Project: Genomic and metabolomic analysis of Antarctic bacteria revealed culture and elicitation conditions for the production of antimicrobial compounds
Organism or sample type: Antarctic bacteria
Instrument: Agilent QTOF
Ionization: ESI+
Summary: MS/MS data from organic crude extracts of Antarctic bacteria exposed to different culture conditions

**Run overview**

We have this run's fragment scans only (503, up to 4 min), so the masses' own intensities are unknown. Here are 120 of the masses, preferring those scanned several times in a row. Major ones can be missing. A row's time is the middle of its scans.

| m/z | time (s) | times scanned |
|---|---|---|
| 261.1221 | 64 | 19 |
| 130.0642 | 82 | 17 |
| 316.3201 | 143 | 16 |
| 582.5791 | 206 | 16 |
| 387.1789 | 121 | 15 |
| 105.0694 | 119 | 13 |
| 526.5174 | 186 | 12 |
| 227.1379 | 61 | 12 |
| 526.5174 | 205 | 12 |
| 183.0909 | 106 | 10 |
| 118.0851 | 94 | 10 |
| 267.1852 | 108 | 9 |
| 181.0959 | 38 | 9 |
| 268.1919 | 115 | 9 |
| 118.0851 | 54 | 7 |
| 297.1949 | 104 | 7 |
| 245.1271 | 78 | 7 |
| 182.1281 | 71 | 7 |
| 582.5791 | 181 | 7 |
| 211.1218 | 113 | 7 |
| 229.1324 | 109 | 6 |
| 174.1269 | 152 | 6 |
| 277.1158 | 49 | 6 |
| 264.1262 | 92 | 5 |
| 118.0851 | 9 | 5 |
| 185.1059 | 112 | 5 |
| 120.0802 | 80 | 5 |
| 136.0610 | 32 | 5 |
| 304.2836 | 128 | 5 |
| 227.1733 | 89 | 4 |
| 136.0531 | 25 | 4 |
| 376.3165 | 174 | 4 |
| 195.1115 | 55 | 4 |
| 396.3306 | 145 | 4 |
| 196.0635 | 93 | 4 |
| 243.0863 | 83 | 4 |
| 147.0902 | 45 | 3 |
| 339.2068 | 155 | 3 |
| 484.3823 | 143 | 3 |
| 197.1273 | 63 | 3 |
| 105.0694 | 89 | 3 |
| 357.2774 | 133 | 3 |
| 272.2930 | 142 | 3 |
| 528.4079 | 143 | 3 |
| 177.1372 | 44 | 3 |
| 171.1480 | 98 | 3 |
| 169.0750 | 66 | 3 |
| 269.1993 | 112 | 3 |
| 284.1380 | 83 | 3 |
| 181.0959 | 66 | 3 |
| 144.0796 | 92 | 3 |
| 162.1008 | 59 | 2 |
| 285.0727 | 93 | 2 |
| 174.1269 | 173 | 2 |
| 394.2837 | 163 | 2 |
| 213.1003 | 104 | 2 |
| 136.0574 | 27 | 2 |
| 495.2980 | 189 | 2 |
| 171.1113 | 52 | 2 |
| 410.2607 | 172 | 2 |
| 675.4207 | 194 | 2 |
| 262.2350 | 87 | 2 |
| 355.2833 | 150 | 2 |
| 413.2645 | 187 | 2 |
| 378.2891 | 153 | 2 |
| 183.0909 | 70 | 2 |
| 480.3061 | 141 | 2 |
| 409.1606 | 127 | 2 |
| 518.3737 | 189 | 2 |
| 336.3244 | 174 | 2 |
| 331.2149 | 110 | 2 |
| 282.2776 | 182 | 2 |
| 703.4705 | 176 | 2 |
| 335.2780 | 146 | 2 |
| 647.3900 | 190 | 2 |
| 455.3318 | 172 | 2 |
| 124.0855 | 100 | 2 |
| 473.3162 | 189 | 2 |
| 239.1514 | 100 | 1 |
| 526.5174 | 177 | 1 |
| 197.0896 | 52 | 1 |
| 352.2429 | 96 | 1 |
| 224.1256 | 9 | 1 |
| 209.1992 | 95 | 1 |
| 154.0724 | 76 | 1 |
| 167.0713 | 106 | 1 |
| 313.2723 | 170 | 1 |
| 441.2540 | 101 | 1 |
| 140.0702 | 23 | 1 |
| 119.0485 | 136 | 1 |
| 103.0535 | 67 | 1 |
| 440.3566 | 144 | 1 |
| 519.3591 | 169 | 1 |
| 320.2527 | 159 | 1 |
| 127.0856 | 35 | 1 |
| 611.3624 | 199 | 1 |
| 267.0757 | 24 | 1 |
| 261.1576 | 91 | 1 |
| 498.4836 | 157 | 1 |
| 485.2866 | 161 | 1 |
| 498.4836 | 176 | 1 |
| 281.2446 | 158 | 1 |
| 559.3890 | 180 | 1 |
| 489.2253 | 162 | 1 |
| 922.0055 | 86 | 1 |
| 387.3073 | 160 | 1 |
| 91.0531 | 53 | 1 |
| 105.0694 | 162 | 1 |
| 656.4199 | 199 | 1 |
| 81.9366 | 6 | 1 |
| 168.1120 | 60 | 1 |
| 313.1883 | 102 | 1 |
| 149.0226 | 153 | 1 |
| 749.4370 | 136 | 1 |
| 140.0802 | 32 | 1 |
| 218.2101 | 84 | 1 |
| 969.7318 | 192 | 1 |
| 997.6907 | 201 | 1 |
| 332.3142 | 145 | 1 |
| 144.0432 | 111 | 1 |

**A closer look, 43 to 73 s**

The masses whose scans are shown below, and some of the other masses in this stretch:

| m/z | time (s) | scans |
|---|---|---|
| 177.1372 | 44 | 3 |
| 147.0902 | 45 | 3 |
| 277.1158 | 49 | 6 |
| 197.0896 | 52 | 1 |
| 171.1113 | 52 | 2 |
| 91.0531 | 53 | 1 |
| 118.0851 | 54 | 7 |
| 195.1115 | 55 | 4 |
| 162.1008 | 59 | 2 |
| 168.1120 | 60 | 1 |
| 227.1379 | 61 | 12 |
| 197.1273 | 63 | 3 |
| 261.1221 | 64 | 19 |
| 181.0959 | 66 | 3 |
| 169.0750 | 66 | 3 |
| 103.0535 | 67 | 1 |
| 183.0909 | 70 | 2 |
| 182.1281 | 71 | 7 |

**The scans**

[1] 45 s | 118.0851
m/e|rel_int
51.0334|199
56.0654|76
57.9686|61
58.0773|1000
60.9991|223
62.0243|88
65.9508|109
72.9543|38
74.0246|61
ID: Best ion formula, uncertain: C5H12NO2+. (p = 0.68).
Peak assignments:
74.0246 C2H4NO2+ (C3H8 lost)
62.0243 CH4NO2+ (C4H8 lost)

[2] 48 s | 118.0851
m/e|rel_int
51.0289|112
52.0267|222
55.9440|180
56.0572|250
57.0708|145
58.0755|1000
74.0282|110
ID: The ion is C5H12NO2+. A better scan would help confirm this. Much of the strong signal is not assigned to this ion.

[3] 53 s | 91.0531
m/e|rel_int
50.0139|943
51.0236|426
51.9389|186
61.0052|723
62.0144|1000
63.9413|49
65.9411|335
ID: The ion is C7H7+. (p = 0.98).
Peak assignments:
51.0236 C4H3+ (C3H4 lost)

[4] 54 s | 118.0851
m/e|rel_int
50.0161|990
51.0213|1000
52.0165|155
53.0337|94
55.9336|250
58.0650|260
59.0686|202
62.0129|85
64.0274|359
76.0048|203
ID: Best ion formula, uncertain: C5H12NO2+. (p = 0.67).
Peak assignments:
58.0650 C3H8N+ (C2H4O2 lost)
52.0165 C3H2N+
51.0213 C4H3+

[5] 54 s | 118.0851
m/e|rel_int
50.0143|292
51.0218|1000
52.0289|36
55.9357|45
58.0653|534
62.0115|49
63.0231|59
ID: Best ion formula, uncertain: C5H12NO2+. (p = 0.67).
Peak assignments:
58.0653 C3H8N+ (C2H4O2 lost)
51.0218 C4H3+

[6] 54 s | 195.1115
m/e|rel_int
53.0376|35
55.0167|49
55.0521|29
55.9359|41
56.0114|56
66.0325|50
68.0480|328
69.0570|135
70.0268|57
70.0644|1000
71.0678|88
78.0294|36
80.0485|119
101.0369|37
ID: [M+H]+ of C10H14N2O2; probably O=C1C2CCCN2C(=O)C2CCCN12 or a near isomer. (p = 0.71).
Peak assignments:
80.0485 C5H6N+ (C5H9NO2 lost)
70.0644 C4H8N+ (C6H7NO2 lost)
68.0480 C4H6N+ (C6H9NO2 lost)
66.0325 C4H4N+ (C6H11NO2 lost)
56.0114 C2H2NO+ (C8H13NO lost)
55.0167 C3H3O+ (C7H12N2O lost)

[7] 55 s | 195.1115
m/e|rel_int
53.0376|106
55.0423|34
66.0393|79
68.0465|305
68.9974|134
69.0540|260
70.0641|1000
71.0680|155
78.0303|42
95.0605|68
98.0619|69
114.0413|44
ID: [M+H]+ of C10H14N2O2; probably O=C1C2CCCN2C(=O)C2CCCN12 or a near isomer. (p = 0.72).
Peak assignments:
95.0605 C5H7N2+ (C5H8O2 lost)
70.0641 C4H8N+ (C6H7NO2 lost)
68.9974 C3HO2+ (C7H14N2 lost)
53.0376 C4H5+ (C6H10N2O2 lost)

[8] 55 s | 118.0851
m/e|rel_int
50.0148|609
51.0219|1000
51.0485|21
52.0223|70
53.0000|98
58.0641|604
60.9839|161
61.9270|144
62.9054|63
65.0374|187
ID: Best ion formula, uncertain: C5H12NO2+. (p = 0.67).
Peak assignments:
65.0374 C5H5+ (2 H2O + NH3 lost)
58.0641 C3H8N+ (C2H4O2 lost)
51.0219 C4H3+

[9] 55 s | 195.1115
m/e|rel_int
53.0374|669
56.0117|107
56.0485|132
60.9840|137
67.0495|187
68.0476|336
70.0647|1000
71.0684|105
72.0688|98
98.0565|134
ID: [M+H]+ of C10H14N2O2; probably O=C1C2CCCN2C(=O)C2CCCN12 or a near isomer. (p = 0.71).
Peak assignments:
70.0647 C4H8N+ (C6H7NO2 lost)
68.0476 C4H6N+ (C6H9NO2 lost)
56.0485 C3H6N+ (C7H9NO2 lost)
56.0117 C2H2NO+ (C8H13NO lost)
53.0374 C4H5+ (C6H10N2O2 lost)

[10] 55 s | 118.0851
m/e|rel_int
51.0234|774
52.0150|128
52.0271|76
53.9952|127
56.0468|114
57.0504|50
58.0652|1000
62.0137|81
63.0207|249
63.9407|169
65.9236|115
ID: The ion is C5H12NO2+. A better scan would help confirm this. (p = 0.93).
Peak assignments:
58.0652 C3H8N+ (C2H4O2 lost)
51.0234 C4H3+

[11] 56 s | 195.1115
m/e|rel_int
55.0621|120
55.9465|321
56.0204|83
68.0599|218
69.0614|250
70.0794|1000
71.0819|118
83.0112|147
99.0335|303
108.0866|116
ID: Best ion formula, uncertain: C10H15N2O2+. A better scan would help confirm this. Much of the strong signal is not assigned to this ion.

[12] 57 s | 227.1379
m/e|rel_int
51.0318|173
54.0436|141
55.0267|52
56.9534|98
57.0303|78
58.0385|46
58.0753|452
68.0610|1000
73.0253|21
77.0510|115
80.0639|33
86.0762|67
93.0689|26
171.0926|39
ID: C11H19N2O3+; most likely C11H18N2O3 as [M+H]+. No structure assigned. A better scan would help confirm this. (p = 0.78)

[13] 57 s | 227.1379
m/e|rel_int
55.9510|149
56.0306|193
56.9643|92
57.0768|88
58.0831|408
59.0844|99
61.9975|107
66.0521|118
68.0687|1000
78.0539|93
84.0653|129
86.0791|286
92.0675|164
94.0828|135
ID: Best ion formula, uncertain: C11H19N2O3+. A better scan would help confirm this. Much of the strong signal is not assigned to this ion.

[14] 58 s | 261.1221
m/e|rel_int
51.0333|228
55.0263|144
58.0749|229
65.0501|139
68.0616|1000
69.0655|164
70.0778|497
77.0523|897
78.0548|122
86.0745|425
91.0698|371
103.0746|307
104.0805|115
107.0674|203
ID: The ion is C14H17N2O3+. A better scan would help confirm this. Much of the strong signal is not assigned to this ion.

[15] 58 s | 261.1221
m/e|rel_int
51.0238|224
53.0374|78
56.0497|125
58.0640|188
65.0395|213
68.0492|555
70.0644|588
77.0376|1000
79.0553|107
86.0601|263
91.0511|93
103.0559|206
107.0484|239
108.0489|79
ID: Tentatively cyclo(tyrosyl-prolyl), O=C1NC(Cc2ccc(O)cc2)C(=O)N2CCCC12 or a related isomer (C14H16N2O3, [M+H]+). (p = 0.63).
Peak assignments:
107.0484 C7H7O+ (C7H10N2O2 lost)
91.0511 C2H7N2O2+ (C12H10O lost)
86.0601 C4H8NO+ (C10H9NO2 lost)
79.0553 C6H7+ (C8H10N2O3 lost)
77.0376 C6H5+ (C8H12N2O3 lost)
70.0644 C4H8N+ (C10H9NO3 lost)
68.0492 C4H6N+ (C10H11NO3 lost)
65.0395 C5H5+ (C9H12N2O3 lost)
58.0640 C3H8N+
56.0497 C3H6N+
53.0374 C4H5+
51.0238 C4H3+

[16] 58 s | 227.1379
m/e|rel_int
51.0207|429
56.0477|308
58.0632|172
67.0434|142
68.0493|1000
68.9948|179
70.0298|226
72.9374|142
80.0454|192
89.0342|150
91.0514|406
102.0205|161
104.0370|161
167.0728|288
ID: Best ion formula, uncertain: C11H19N2O3+. (p = 0.59).
Peak assignments:
91.0514 C2H7N2O2+ (C9H12O lost)
89.0342 C2H5N2O2+ (C9H14O lost)
70.0298 C3H4NO+ (C8H15NO2 lost)
68.0493 C4H6N+ (C7H13NO3 lost)
56.0477 C3H6N+ (C8H13NO3 lost)

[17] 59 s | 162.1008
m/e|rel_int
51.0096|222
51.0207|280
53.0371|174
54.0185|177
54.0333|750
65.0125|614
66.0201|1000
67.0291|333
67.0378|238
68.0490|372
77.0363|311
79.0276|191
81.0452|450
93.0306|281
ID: Best ion formula, uncertain: C9H12N3+. A better scan would help confirm this. (p = 0.65).
Peak assignments:
81.0452 C4H5N2+ (C5H7N lost)
79.0276 C4H3N2+ (C5H9N lost)
68.0490 C4H6N+ (C5H6N2 lost)
67.0291 C3H3N2+ (C6H9N lost)
65.0125 C3HN2+ (C6H11N lost)
54.0333 C3H4N+ (C6H8N2 lost)
53.0371 C4H5+ (C5H7N3 lost)

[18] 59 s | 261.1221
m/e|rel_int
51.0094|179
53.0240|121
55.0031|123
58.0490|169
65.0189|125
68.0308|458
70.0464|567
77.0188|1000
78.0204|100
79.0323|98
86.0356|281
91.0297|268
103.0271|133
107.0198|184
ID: The ion is C14H17N2O3+. A better scan would help confirm this. Much of the strong signal is not assigned to this ion.

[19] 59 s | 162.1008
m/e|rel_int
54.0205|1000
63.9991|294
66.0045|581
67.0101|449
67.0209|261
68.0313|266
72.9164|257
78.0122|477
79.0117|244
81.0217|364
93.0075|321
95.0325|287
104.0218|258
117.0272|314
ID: Best ion formula, uncertain: C9H12N3+. A better scan would help confirm this. Much of the strong signal is not assigned to this ion.

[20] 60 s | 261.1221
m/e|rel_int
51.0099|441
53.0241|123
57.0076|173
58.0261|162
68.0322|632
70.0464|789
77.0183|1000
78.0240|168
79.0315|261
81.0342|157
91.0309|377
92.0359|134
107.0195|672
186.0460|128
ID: The ion is C14H17N2O3+. A better scan would help confirm this. Much of the strong signal is not assigned to this ion.

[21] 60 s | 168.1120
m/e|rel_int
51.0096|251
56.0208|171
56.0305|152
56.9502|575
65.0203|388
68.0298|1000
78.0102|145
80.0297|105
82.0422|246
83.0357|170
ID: Best ion formula, uncertain: C8H14N3O+. A better scan would help confirm this. Much of the strong signal is not assigned to this ion.

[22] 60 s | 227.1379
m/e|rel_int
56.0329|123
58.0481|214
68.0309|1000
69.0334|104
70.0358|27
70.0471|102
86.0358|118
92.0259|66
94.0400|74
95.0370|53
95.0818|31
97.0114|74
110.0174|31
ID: The ion is C11H19N2O3+. A better scan would help confirm this. Much of the strong signal is not assigned to this ion.

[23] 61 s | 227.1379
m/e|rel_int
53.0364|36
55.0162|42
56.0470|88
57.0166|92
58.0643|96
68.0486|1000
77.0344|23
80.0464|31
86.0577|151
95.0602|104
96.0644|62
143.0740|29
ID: Tentatively cyclo(L-Leu-L-4-Hyp), CC(C)CC1NC(=O)C2CC(O)CN2C1=O or a related isomer (C11H18N2O3, [M+H]+). (p = 0.61).
Structure candidates for C11H18N2O3 [M+H]+, most likely first:
cyclo(L-Leu-L-4-Hyp), CC(C)CC1NC(=O)C2CC(O)CN2C1=O: 22%
CC(C)CC1NC(=O)C2C(O)CCN2C1=O: 6%
CCC(C)C1NC(=O)C2CC(O)CN2C1=O: 4%
CCC(C)C1NC(=O)C2C(O)CCN2C1=O: 4%
not listed: 64%
Peak assignments:
95.0602 C5H7N2+ (C6H12O3 lost)
68.0486 C4H6N+ (C7H13NO3 lost)
58.0643 C3H8N+ (C8H11NO3 lost)
55.0162 C3H3O+ (C8H16N2O2 lost)

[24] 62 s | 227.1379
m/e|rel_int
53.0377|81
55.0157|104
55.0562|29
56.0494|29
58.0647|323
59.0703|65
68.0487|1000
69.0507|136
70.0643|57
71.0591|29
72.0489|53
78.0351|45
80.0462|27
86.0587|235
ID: Tentatively cyclo(L-Leu-L-4-Hyp), CC(C)CC1NC(=O)C2CC(O)CN2C1=O or a related isomer (C11H18N2O3, [M+H]+). (p = 0.61).
Structure candidates for C11H18N2O3 [M+H]+, most likely first:
cyclo(L-Leu-L-4-Hyp), CC(C)CC1NC(=O)C2CC(O)CN2C1=O: 22%
CC(C)CC1NC(=O)C2C(O)CCN2C1=O: 6%
CCC(C)C1NC(=O)C2CC(O)CN2C1=O: 4%
CCC(C)C1NC(=O)C2C(O)CCN2C1=O: 4%
not listed: 64%
Peak assignments:
86.0587 C4H8NO+ (C7H11NO2 lost)
78.0351 C5H4N+ (C6H15NO3 lost)
70.0643 C4H8N+ (C7H11NO3 lost)
68.0487 C4H6N+ (C7H13NO3 lost)
58.0647 C3H8N+ (C8H11NO3 lost)
53.0377 C4H5+ (C7H14N2O3 lost)

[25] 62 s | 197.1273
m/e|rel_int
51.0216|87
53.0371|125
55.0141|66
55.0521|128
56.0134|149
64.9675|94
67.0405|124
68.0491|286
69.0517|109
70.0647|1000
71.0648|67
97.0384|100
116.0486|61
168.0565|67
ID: C10H17N2O2+; most likely C10H16N2O2 as [M+H]+. No structure assigned. (p = 0.70).
Peak assignments:
116.0486 C8H6N+
97.0384 C4H5N2O+ (C6H12O lost)
70.0647 C4H8N+ (C6H9NO2 lost)
68.0491 C4H6N+ (C6H11NO2 lost)
56.0134 C2H2NO+ (C8H15NO lost)
53.0371 C4H5+ (C6H12N2O2 lost)
51.0216 C4H3+ (C6H14N2O2 lost)

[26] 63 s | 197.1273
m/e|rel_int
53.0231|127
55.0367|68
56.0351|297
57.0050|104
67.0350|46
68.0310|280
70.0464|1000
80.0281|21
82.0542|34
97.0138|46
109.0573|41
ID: Best ion formula, uncertain: C10H17N2O2+. A better scan would help confirm this. Much of the strong signal is not assigned to this ion.

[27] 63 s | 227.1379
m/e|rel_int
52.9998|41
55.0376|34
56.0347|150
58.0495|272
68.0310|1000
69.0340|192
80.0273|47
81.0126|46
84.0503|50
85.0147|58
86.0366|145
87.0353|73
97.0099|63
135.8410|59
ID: The ion is C11H19N2O3+. A better scan would help confirm this. Much of the strong signal is not assigned to this ion.

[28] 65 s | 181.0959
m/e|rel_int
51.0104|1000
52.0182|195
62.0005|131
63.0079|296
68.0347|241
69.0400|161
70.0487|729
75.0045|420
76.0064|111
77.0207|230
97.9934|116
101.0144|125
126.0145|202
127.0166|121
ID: Best ion formula, uncertain: C9H13N2O2+. This ion alone may not settle the call. Much of the strong signal is not assigned to this ion.

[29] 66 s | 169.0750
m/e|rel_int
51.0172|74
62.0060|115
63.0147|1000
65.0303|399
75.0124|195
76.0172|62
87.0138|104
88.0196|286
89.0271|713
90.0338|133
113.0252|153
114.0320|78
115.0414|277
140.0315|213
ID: The ion is C11H9N2+. A better scan would help confirm this. Much of the strong signal is not assigned to this ion.

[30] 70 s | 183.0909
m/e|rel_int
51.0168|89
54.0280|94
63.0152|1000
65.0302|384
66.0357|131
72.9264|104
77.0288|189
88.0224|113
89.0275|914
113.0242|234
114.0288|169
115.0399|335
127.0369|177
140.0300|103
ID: Best ion formula, uncertain: C12H11N2+. A better scan would help confirm this. Much of the strong signal is not assigned to this ion.

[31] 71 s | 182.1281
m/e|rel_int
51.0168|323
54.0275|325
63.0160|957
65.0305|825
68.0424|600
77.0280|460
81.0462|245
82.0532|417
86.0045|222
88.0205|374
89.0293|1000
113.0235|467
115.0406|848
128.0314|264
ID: Best ion formula, uncertain: C9H16N3O+. A better scan would help confirm this. Much of the strong signal is not assigned to this ion.

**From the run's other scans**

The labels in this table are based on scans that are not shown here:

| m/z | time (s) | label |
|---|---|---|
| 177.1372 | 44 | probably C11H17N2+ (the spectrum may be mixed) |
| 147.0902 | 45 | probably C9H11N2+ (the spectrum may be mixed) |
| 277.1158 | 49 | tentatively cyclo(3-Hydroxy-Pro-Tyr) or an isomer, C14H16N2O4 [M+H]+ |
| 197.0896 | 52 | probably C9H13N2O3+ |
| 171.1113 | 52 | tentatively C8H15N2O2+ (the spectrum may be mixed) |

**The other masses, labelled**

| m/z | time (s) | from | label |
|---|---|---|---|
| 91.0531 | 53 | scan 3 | C7H7+ |
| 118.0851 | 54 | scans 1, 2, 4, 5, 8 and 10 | tentatively C5H12NO2+ |
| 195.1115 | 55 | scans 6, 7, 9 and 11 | likely O=C1C2CCCN2C(=O)C2CCCN12 or an isomer, C10H14N2O2 [M+H]+ |
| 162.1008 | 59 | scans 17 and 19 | tentatively C9H12N3+ |
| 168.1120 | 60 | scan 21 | tentatively C8H14N3O+ (the spectrum may be mixed) |
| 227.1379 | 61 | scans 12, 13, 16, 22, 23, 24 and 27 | tentatively cyclo(L-Leu-L-4-Hyp) or an isomer, C11H18N2O3 [M+H]+ |
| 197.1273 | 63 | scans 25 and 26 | probably C10H16N2O2 [M+H]+ |
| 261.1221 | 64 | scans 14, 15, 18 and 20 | tentatively cyclo(tyrosyl-prolyl) or an isomer, C14H16N2O3 [M+H]+ |
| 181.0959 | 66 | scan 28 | tentatively C9H13N2O2+ (the spectrum may be mixed) |
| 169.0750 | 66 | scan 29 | probably C11H9N2+ (the spectrum may be mixed) |
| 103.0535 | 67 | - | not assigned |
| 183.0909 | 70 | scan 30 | tentatively C12H11N2+ (the spectrum may be mixed) |
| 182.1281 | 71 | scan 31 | tentatively C9H16N3O+ (the spectrum may be mixed) |